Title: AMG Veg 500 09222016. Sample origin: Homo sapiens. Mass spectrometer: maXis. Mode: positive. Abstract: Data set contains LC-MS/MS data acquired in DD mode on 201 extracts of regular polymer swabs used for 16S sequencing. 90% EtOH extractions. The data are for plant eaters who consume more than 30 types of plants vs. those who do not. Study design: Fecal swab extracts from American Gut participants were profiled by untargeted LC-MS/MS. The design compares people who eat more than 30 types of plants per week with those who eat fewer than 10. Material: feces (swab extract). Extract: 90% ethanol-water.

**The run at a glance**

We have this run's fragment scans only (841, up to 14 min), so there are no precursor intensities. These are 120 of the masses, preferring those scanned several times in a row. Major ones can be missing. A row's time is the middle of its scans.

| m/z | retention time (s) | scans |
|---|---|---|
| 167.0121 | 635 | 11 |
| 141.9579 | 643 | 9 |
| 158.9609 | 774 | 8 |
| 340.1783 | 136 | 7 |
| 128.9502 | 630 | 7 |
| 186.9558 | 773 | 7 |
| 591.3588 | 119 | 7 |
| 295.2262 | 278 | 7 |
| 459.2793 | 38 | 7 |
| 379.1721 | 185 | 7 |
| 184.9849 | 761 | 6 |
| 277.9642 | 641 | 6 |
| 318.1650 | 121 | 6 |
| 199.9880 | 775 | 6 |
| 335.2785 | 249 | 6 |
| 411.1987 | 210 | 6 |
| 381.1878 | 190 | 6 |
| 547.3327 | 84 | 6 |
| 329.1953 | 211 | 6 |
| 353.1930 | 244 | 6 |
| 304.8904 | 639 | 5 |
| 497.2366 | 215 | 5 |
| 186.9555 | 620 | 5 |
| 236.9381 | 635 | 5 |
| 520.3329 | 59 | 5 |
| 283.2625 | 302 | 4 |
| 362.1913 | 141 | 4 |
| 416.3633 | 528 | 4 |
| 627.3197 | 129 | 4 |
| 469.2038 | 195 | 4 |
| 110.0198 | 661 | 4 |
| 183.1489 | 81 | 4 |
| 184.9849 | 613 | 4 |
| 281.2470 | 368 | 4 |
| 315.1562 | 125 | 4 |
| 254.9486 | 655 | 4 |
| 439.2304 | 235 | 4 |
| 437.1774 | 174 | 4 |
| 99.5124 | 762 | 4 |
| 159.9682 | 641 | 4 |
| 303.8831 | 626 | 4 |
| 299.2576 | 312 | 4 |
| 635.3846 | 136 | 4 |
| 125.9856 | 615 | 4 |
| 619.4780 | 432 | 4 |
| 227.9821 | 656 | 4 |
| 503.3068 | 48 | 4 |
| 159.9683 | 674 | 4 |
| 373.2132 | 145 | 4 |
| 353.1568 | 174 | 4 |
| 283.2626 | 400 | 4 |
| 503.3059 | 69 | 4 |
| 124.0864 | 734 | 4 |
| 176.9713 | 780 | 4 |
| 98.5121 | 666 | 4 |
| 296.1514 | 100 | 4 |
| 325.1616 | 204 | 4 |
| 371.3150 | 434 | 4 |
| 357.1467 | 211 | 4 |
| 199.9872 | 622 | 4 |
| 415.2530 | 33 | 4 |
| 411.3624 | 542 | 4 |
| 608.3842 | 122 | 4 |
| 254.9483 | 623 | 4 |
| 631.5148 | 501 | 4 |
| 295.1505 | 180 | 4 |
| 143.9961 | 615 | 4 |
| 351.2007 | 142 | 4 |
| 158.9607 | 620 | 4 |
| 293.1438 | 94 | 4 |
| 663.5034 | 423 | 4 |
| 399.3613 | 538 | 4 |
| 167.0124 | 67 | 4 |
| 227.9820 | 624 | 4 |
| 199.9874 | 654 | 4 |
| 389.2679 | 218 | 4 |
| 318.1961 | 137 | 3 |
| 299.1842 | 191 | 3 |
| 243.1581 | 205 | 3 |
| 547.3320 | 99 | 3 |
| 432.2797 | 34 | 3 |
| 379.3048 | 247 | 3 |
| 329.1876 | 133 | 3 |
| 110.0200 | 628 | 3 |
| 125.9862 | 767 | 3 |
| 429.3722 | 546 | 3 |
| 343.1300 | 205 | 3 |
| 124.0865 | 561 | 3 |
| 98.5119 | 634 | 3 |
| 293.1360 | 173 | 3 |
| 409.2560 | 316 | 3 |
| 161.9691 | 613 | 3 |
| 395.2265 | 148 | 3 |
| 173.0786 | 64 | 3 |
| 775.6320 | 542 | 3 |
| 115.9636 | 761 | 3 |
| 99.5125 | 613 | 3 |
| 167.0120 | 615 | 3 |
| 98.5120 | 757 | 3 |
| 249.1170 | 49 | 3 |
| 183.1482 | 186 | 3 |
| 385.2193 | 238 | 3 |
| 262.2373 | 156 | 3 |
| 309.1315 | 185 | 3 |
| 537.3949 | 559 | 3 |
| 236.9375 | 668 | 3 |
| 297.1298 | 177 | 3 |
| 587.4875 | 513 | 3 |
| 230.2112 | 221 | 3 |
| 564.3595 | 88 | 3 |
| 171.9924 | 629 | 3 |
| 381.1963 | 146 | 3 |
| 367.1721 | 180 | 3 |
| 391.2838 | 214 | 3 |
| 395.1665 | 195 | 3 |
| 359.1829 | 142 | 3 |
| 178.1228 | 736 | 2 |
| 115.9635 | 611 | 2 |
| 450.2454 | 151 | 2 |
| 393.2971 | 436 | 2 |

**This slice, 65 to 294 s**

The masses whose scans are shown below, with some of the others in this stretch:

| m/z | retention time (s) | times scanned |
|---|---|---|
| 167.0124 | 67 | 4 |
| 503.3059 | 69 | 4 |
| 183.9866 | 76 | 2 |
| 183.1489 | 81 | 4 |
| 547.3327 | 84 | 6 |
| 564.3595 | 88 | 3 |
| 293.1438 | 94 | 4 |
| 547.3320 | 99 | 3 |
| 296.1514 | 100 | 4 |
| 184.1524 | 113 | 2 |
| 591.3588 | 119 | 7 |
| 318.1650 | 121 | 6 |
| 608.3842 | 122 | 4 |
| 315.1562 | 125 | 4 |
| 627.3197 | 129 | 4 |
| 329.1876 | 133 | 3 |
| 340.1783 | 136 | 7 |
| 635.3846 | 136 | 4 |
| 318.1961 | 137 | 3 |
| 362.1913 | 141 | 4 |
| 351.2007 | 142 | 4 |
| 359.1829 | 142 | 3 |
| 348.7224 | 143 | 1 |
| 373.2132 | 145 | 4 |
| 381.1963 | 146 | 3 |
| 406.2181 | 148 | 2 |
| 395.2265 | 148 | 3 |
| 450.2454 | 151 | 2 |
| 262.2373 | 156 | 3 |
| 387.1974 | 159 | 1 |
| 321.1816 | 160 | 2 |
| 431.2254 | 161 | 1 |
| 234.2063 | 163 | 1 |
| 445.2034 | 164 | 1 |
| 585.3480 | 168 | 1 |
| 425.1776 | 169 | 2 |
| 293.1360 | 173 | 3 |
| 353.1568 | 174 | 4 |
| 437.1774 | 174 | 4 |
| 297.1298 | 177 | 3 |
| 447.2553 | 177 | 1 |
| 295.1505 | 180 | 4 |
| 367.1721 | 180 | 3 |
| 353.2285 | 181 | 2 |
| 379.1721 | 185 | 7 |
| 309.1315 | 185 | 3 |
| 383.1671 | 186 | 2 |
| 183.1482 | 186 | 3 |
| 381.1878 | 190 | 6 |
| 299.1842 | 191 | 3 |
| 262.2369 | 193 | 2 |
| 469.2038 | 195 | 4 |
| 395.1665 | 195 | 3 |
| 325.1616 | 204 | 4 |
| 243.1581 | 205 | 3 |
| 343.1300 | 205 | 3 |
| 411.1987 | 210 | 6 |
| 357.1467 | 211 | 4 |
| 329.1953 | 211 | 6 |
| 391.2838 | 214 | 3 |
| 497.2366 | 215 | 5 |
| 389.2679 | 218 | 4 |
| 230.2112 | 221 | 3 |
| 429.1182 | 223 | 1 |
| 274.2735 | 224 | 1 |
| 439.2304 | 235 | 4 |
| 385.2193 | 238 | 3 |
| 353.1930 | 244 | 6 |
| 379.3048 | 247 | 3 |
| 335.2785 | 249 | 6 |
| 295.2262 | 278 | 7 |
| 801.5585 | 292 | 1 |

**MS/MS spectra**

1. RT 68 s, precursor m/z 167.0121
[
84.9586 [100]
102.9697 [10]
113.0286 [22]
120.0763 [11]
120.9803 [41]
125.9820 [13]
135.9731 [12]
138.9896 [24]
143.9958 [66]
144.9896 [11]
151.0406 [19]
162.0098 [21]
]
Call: Reads as inorganic or metal-containing ion. (p = 0.80)

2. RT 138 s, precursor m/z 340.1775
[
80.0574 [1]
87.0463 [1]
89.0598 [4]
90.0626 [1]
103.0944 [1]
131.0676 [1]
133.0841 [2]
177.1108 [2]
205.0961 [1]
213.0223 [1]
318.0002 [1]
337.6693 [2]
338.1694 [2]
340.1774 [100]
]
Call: By mass alone: 89.0598 C4H9O2+. Possible markers: 89.0598 (polyethylene glycol unit). Formula: undetermined. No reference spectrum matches.

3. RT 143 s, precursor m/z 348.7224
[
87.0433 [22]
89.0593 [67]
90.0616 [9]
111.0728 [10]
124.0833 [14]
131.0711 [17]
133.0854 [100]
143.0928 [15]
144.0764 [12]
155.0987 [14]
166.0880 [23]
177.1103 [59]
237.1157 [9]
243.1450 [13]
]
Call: By mass alone: 89.0593 C4H9O2+, 87.0433 C4H7O2+. Possible markers: 89.0593 (polyethylene glycol unit). Formula: undetermined. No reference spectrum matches.

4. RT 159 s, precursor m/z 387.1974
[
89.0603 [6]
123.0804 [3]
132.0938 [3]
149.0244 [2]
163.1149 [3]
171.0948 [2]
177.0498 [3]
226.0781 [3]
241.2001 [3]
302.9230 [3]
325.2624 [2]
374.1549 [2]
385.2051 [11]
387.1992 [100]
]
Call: By mass alone: 123.0804 C8H11O+, 89.0603 C4H9O2+. Possible markers: 89.0603 (polyethylene glycol unit). Formula: undetermined. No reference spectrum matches.

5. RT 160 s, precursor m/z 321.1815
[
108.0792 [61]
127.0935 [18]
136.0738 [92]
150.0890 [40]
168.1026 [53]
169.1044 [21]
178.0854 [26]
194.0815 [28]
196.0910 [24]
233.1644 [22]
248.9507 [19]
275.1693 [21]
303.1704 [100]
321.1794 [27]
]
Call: Losses from the precursor: H2O to 303.1704. Ion formula C17H25N2O4+; adduct and structure open. A better scan would help confirm this.

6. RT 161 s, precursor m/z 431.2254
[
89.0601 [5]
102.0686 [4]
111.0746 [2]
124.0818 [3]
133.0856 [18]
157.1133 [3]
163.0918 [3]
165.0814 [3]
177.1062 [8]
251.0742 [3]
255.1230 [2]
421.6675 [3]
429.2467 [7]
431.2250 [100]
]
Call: Tentative composition C19H36NaO9+. This ion alone may not settle the call.

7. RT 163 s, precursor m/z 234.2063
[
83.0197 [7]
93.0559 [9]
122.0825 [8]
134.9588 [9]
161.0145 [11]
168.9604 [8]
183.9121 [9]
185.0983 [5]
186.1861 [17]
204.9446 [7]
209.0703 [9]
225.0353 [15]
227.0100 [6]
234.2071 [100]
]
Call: Ion formula C12H28NO3+; adduct and structure open. A better scan would help confirm this.

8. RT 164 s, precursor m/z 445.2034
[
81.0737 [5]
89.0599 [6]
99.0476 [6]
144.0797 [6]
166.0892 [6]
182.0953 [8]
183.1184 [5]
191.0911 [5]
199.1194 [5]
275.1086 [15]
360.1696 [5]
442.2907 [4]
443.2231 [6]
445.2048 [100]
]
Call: By mass alone: 144.0797 C10H10N+, 89.0599 C4H9O2+. Possible markers: 89.0599 (polyethylene glycol unit). Formula: undetermined. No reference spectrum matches.

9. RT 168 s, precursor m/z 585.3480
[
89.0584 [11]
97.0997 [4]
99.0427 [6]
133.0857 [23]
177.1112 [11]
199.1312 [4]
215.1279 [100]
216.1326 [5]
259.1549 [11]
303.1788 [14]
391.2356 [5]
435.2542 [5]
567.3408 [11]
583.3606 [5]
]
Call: C27H53O13+; most likely C27H52O13 as [M+H]+. No structure assigned. A better scan would help confirm this. (p = 0.82).
Structure candidates for C27H52O13 [M+H]+, most likely first: O=C(O)CCCCCCCC(=O)OCCOCCOCCOCCOCCOCCOCCOCCOCCO (in silico) (7%); O=C(CCCCCCCC(=O)OCCOCCOCCOCCOCCO)OCCOCCOCCOCCO (in silico) (7%); none of these (86%)

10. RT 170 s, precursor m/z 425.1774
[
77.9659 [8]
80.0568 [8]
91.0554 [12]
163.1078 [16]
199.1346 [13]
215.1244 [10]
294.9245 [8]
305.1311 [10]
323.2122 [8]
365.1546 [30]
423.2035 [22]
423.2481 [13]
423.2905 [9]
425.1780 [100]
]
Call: Losses from the precursor: C2H4O2 to 365.1546. Formula: undetermined. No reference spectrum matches.

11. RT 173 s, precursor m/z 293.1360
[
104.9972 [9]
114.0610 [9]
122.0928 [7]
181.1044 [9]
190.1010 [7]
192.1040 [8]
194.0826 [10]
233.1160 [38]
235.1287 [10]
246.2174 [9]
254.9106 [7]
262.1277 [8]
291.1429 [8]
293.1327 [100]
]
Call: Formula: undetermined. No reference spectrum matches.

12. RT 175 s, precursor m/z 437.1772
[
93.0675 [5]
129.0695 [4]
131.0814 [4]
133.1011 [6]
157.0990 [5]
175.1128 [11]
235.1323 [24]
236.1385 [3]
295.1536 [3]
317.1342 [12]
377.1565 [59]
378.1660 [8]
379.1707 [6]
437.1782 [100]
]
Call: C20H30NaO9+; most likely C20H30O9 as [M+Na]+. No structure assigned. (p = 0.95).
Structure candidates for C20H30O9 [M+Na]+, most likely first: C=C(CCOC(C)=O)CC1CC(OC(C)=O)C(OC(C)=O)C(CCOC(C)=O)O1 (11%); CC(=O)OC(C)CC(CC(CC1CC2CC(CC(=O)O2)O1)OC(C)=O)OC(C)=O (in silico) (9%); CC(=O)OC(C)CC(CC(CC1CC(OC(C)=O)C=CO1)OC(C)=O)OC(C)=O (in silico) (5%); C=CC(CC(COC(C)=O)OC(C)=O)OC(C=C)CC(COC(C)=O)OC(C)=O (4%); none of these (71%)

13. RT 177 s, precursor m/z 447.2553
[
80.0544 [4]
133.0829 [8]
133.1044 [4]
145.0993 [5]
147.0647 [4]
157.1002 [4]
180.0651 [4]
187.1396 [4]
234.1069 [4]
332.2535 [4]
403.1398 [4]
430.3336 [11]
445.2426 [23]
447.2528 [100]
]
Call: By mass alone: 157.1002 C12H13+. Formula: undetermined. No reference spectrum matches.

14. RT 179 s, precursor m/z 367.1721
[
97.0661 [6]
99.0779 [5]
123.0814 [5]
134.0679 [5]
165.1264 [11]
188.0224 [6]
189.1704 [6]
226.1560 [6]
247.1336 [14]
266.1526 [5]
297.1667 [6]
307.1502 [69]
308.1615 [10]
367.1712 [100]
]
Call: Losses from the precursor: C2H4O2 to 307.1502. Tentative composition C17H28NaO7+. (p = 0.53)

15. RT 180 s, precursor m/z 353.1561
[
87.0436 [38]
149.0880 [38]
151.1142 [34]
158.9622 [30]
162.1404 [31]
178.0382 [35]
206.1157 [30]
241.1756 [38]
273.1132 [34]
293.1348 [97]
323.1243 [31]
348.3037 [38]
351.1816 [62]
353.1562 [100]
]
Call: Losses from the precursor: C2H4O2 to 293.1348. Tentative composition C16H26NaO7+. A better scan would help confirm this.

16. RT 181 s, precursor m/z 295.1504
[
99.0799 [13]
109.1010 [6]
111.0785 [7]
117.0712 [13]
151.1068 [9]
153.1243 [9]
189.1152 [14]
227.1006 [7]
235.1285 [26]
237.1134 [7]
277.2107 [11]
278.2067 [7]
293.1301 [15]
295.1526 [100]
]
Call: Losses from the precursor: C2H4O2 to 235.1285. Tentative composition C14H24NaO5+. A better scan would help confirm this.

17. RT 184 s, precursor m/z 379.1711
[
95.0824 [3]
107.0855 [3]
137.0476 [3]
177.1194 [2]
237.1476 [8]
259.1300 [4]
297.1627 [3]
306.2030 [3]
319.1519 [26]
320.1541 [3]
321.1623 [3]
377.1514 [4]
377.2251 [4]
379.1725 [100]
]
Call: Tentative composition C18H28NaO7+. A better scan would help confirm this. (p = 0.82)

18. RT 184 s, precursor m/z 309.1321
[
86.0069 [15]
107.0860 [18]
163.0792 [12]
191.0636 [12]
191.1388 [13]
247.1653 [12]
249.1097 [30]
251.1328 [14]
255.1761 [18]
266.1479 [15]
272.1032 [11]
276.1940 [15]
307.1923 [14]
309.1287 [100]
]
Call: Losses from the precursor: C2H4O2 to 249.1097. Tentative composition C14H22NaO6+. A better scan would help confirm this.

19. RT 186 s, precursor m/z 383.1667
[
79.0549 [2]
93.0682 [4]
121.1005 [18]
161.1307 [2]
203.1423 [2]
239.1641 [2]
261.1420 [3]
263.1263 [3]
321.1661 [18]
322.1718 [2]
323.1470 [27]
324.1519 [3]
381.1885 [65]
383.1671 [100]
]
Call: C17H28NaO8+; most likely C17H28O8 as [M+Na]+. No structure assigned.

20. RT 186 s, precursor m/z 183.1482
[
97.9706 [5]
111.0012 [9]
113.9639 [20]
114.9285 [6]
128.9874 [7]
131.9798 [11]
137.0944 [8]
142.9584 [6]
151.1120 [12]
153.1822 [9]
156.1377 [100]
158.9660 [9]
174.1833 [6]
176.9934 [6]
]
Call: Losses from the precursor: HCN to 156.1377. C10H19N2O+; most likely C10H18N2O as [M+H]+. No structure assigned. A better scan would help confirm this. (p = 0.82)

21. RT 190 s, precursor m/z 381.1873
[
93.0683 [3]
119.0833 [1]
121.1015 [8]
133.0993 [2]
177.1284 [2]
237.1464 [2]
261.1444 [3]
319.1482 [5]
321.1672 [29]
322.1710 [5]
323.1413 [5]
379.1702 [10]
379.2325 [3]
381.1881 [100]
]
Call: C18H30NaO7+; most likely C18H30O7 as [M+Na]+. No structure assigned. (p = 0.94).
Structure candidates for C18H30O7 [M+Na]+, most likely first: 2-[6-(2,4-diacetyloxybutyl)-3-methyloxan-2-yl]ethyl acetate, CC(=O)OCCC(CC1CCC(C)C(CCOC(C)=O)O1)OC(C)=O (15%); none of these (85%)

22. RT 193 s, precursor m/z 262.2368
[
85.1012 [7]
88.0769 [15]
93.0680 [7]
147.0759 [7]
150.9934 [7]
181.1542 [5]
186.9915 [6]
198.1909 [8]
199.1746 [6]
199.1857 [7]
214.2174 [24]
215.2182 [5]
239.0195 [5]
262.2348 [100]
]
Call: By mass alone: 85.1012 C6H13+. Formula: undetermined. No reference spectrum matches.

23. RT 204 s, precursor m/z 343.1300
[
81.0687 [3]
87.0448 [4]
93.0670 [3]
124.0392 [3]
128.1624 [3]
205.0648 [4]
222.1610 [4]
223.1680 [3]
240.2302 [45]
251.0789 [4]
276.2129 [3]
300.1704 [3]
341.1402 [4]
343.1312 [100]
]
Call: By mass alone: 124.0392 C6H6NO2+, 87.0448 C4H7O2+. Formula: undetermined. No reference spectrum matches.

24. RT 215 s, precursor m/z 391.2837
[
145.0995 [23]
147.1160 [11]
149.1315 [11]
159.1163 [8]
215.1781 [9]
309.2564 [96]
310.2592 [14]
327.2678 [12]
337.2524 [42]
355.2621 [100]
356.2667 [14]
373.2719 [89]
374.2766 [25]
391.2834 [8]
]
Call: [M+H]+ of C24H38O4. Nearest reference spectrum 12-Ketolithocholic acid, CC(CCC(=O)O)C1CCC2C3CCC4CC(O)CCC4(C)C3CC(=O)C12C; the fit is partial, so an isomer is as likely.

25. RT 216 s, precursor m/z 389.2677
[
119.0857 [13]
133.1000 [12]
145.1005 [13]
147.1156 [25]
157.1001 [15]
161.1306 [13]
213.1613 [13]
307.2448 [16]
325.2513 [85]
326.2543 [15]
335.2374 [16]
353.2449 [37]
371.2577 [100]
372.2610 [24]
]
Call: Ion formula C24H37O4+; adduct and structure open. (p = 1.00) Class: Steroids and steroid derivatives.

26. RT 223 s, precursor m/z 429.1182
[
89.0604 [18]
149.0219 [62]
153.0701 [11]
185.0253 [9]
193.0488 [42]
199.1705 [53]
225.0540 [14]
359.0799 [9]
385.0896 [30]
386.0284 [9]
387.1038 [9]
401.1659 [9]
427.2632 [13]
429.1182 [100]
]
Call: Tentative composition C22H21O9+.

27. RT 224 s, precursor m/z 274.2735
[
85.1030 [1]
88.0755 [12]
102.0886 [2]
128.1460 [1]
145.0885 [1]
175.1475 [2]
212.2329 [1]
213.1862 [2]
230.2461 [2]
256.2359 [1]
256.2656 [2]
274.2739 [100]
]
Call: Tentatively Lauryldiethanolamine, CCCCCCCCCCCCN(CCO)CCO or a related isomer (C16H35NO2, [M+H]+). (p = 0.56)

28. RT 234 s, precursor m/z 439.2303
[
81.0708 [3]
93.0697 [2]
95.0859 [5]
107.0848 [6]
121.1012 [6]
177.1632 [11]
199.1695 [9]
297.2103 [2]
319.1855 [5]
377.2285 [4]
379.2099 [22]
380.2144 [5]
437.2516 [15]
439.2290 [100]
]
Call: C21H36NaO8+; most likely C21H36O8 as [M+Na]+. No structure assigned. (p = 0.96)

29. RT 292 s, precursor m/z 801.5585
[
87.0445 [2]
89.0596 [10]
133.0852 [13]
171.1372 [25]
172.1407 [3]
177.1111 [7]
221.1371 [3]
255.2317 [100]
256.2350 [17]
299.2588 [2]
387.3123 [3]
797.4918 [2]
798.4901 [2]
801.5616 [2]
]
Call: Likely CCCCCCCCCCCCCC(=O)OCCOCCOCCOCCOCCOCCOCCOCCOCCOCCOCCOCCOCCO or a close isomer (C40H80O15, [M+H]+). (p = 0.72)

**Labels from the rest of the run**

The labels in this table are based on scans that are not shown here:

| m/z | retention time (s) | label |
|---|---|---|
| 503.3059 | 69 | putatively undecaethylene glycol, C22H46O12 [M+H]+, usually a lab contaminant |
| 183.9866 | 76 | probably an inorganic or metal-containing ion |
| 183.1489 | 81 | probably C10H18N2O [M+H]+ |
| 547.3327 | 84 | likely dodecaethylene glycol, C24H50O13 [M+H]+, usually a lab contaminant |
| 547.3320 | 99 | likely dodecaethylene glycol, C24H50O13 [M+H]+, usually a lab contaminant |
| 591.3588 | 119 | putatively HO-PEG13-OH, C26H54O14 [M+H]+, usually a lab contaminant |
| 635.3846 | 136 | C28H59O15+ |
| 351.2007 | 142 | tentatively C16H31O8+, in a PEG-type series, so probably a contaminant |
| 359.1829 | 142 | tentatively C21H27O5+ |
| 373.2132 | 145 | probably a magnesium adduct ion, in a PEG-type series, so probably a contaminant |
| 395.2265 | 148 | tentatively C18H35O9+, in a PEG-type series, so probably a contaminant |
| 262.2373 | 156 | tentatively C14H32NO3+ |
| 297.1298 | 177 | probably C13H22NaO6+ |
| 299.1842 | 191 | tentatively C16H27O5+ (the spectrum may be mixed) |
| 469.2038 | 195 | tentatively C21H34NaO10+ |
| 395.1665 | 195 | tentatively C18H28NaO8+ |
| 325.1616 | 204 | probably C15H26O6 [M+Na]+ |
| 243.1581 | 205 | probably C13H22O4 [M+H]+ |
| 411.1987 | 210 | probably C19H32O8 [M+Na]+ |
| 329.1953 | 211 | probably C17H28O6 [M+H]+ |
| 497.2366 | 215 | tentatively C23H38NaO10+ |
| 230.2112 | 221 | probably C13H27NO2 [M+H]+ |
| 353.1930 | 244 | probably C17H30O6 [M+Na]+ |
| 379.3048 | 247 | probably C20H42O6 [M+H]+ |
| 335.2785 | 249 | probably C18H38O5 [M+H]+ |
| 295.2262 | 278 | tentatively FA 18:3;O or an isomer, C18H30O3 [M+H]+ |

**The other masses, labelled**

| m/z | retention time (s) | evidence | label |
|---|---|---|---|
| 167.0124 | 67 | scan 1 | probably an inorganic or metal-containing ion |
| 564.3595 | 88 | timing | probably [M+NH4]+ of the molecule that gives 547.3327 (likely dodecaethylene glycol), usually a lab contaminant |
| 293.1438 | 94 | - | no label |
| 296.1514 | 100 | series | probably an ethoxylated polymer, in a series 44.026 Da apart in neutral mass |
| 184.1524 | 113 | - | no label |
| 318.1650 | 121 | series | probably an ethoxylated polymer, in a series 44.026 Da apart in neutral mass |
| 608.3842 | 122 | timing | probably [M+NH4]+ of the molecule that gives 591.3588 (putatively HO-PEG13-OH), usually a lab contaminant |
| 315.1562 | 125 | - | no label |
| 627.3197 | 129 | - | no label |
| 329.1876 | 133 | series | probably an ethoxylated polymer, in a series 44.026 Da apart in neutral mass |
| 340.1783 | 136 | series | probably an ethoxylated polymer, in a series 44.026 Da apart in neutral mass |
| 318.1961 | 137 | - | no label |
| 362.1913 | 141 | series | probably an ethoxylated polymer, in a series 44.026 Da apart in neutral mass |
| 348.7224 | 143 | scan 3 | no label |
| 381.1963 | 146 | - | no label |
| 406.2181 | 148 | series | probably an ethoxylated polymer, in a series 44.026 Da apart in neutral mass |
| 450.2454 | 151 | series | probably an ethoxylated polymer, in a series 44.026 Da apart in neutral mass |
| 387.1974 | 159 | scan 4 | no label |
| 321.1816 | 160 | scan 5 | probably C17H25N2O4+ |
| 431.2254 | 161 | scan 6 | tentatively C19H36NaO9+ |
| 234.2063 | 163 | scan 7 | probably C12H28NO3+ |
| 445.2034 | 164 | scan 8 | no label |
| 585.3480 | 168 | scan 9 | probably C27H52O13 [M+H]+ |
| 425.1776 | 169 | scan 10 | no label |
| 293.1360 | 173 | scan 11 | no label |
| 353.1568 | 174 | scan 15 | tentatively C16H26NaO7+ |
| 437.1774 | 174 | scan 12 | probably C20H30O9 [M+Na]+ |
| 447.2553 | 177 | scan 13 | no label |
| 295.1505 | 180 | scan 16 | tentatively C14H24NaO5+ |
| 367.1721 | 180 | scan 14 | tentatively C17H28NaO7+ |
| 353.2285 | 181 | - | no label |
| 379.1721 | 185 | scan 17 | tentatively C18H28NaO7+ |
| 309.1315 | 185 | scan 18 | tentatively C14H22NaO6+ |
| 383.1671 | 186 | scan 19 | probably C17H28O8 [M+Na]+ |
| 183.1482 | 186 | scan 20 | probably C10H18N2O [M+H]+ |
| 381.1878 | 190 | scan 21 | probably C18H30O7 [M+Na]+ |
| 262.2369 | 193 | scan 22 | no label |
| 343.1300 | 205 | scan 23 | no label |
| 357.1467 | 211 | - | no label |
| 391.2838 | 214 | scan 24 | tentatively 12-Ketolithocholic acid or an isomer, C24H38O4 [M+H]+ |
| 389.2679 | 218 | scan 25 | C24H37O4+ |
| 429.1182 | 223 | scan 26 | tentatively C22H21O9+ |
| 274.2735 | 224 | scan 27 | tentatively Lauryldiethanolamine or an isomer, C16H35NO2 [M+H]+, usually a lab contaminant |
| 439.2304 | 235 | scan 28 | probably C21H36O8 [M+Na]+ |
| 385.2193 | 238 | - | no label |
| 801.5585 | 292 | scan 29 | likely CCCCCCCCCCCCCC(=O)OCCOCCOCCOCCOCCOCCOCCOCCOCCOCCOCCOCCOCCO or an isomer, C40H80O15 [M+H]+, usually a lab contaminant |

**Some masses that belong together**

- At 84 s, 2 masses probably come from one molecule, likely dodecaethylene glycol (C24H50O13), usually a lab contaminant: 547.3327 [M+H]+ and 564.3595 [M+NH4]+.
- At 119 s, 2 masses probably come from one molecule, putatively HO-PEG13-OH (C26H54O14), usually a lab contaminant: 591.3588 [M+H]+ and 608.3842 [M+NH4]+.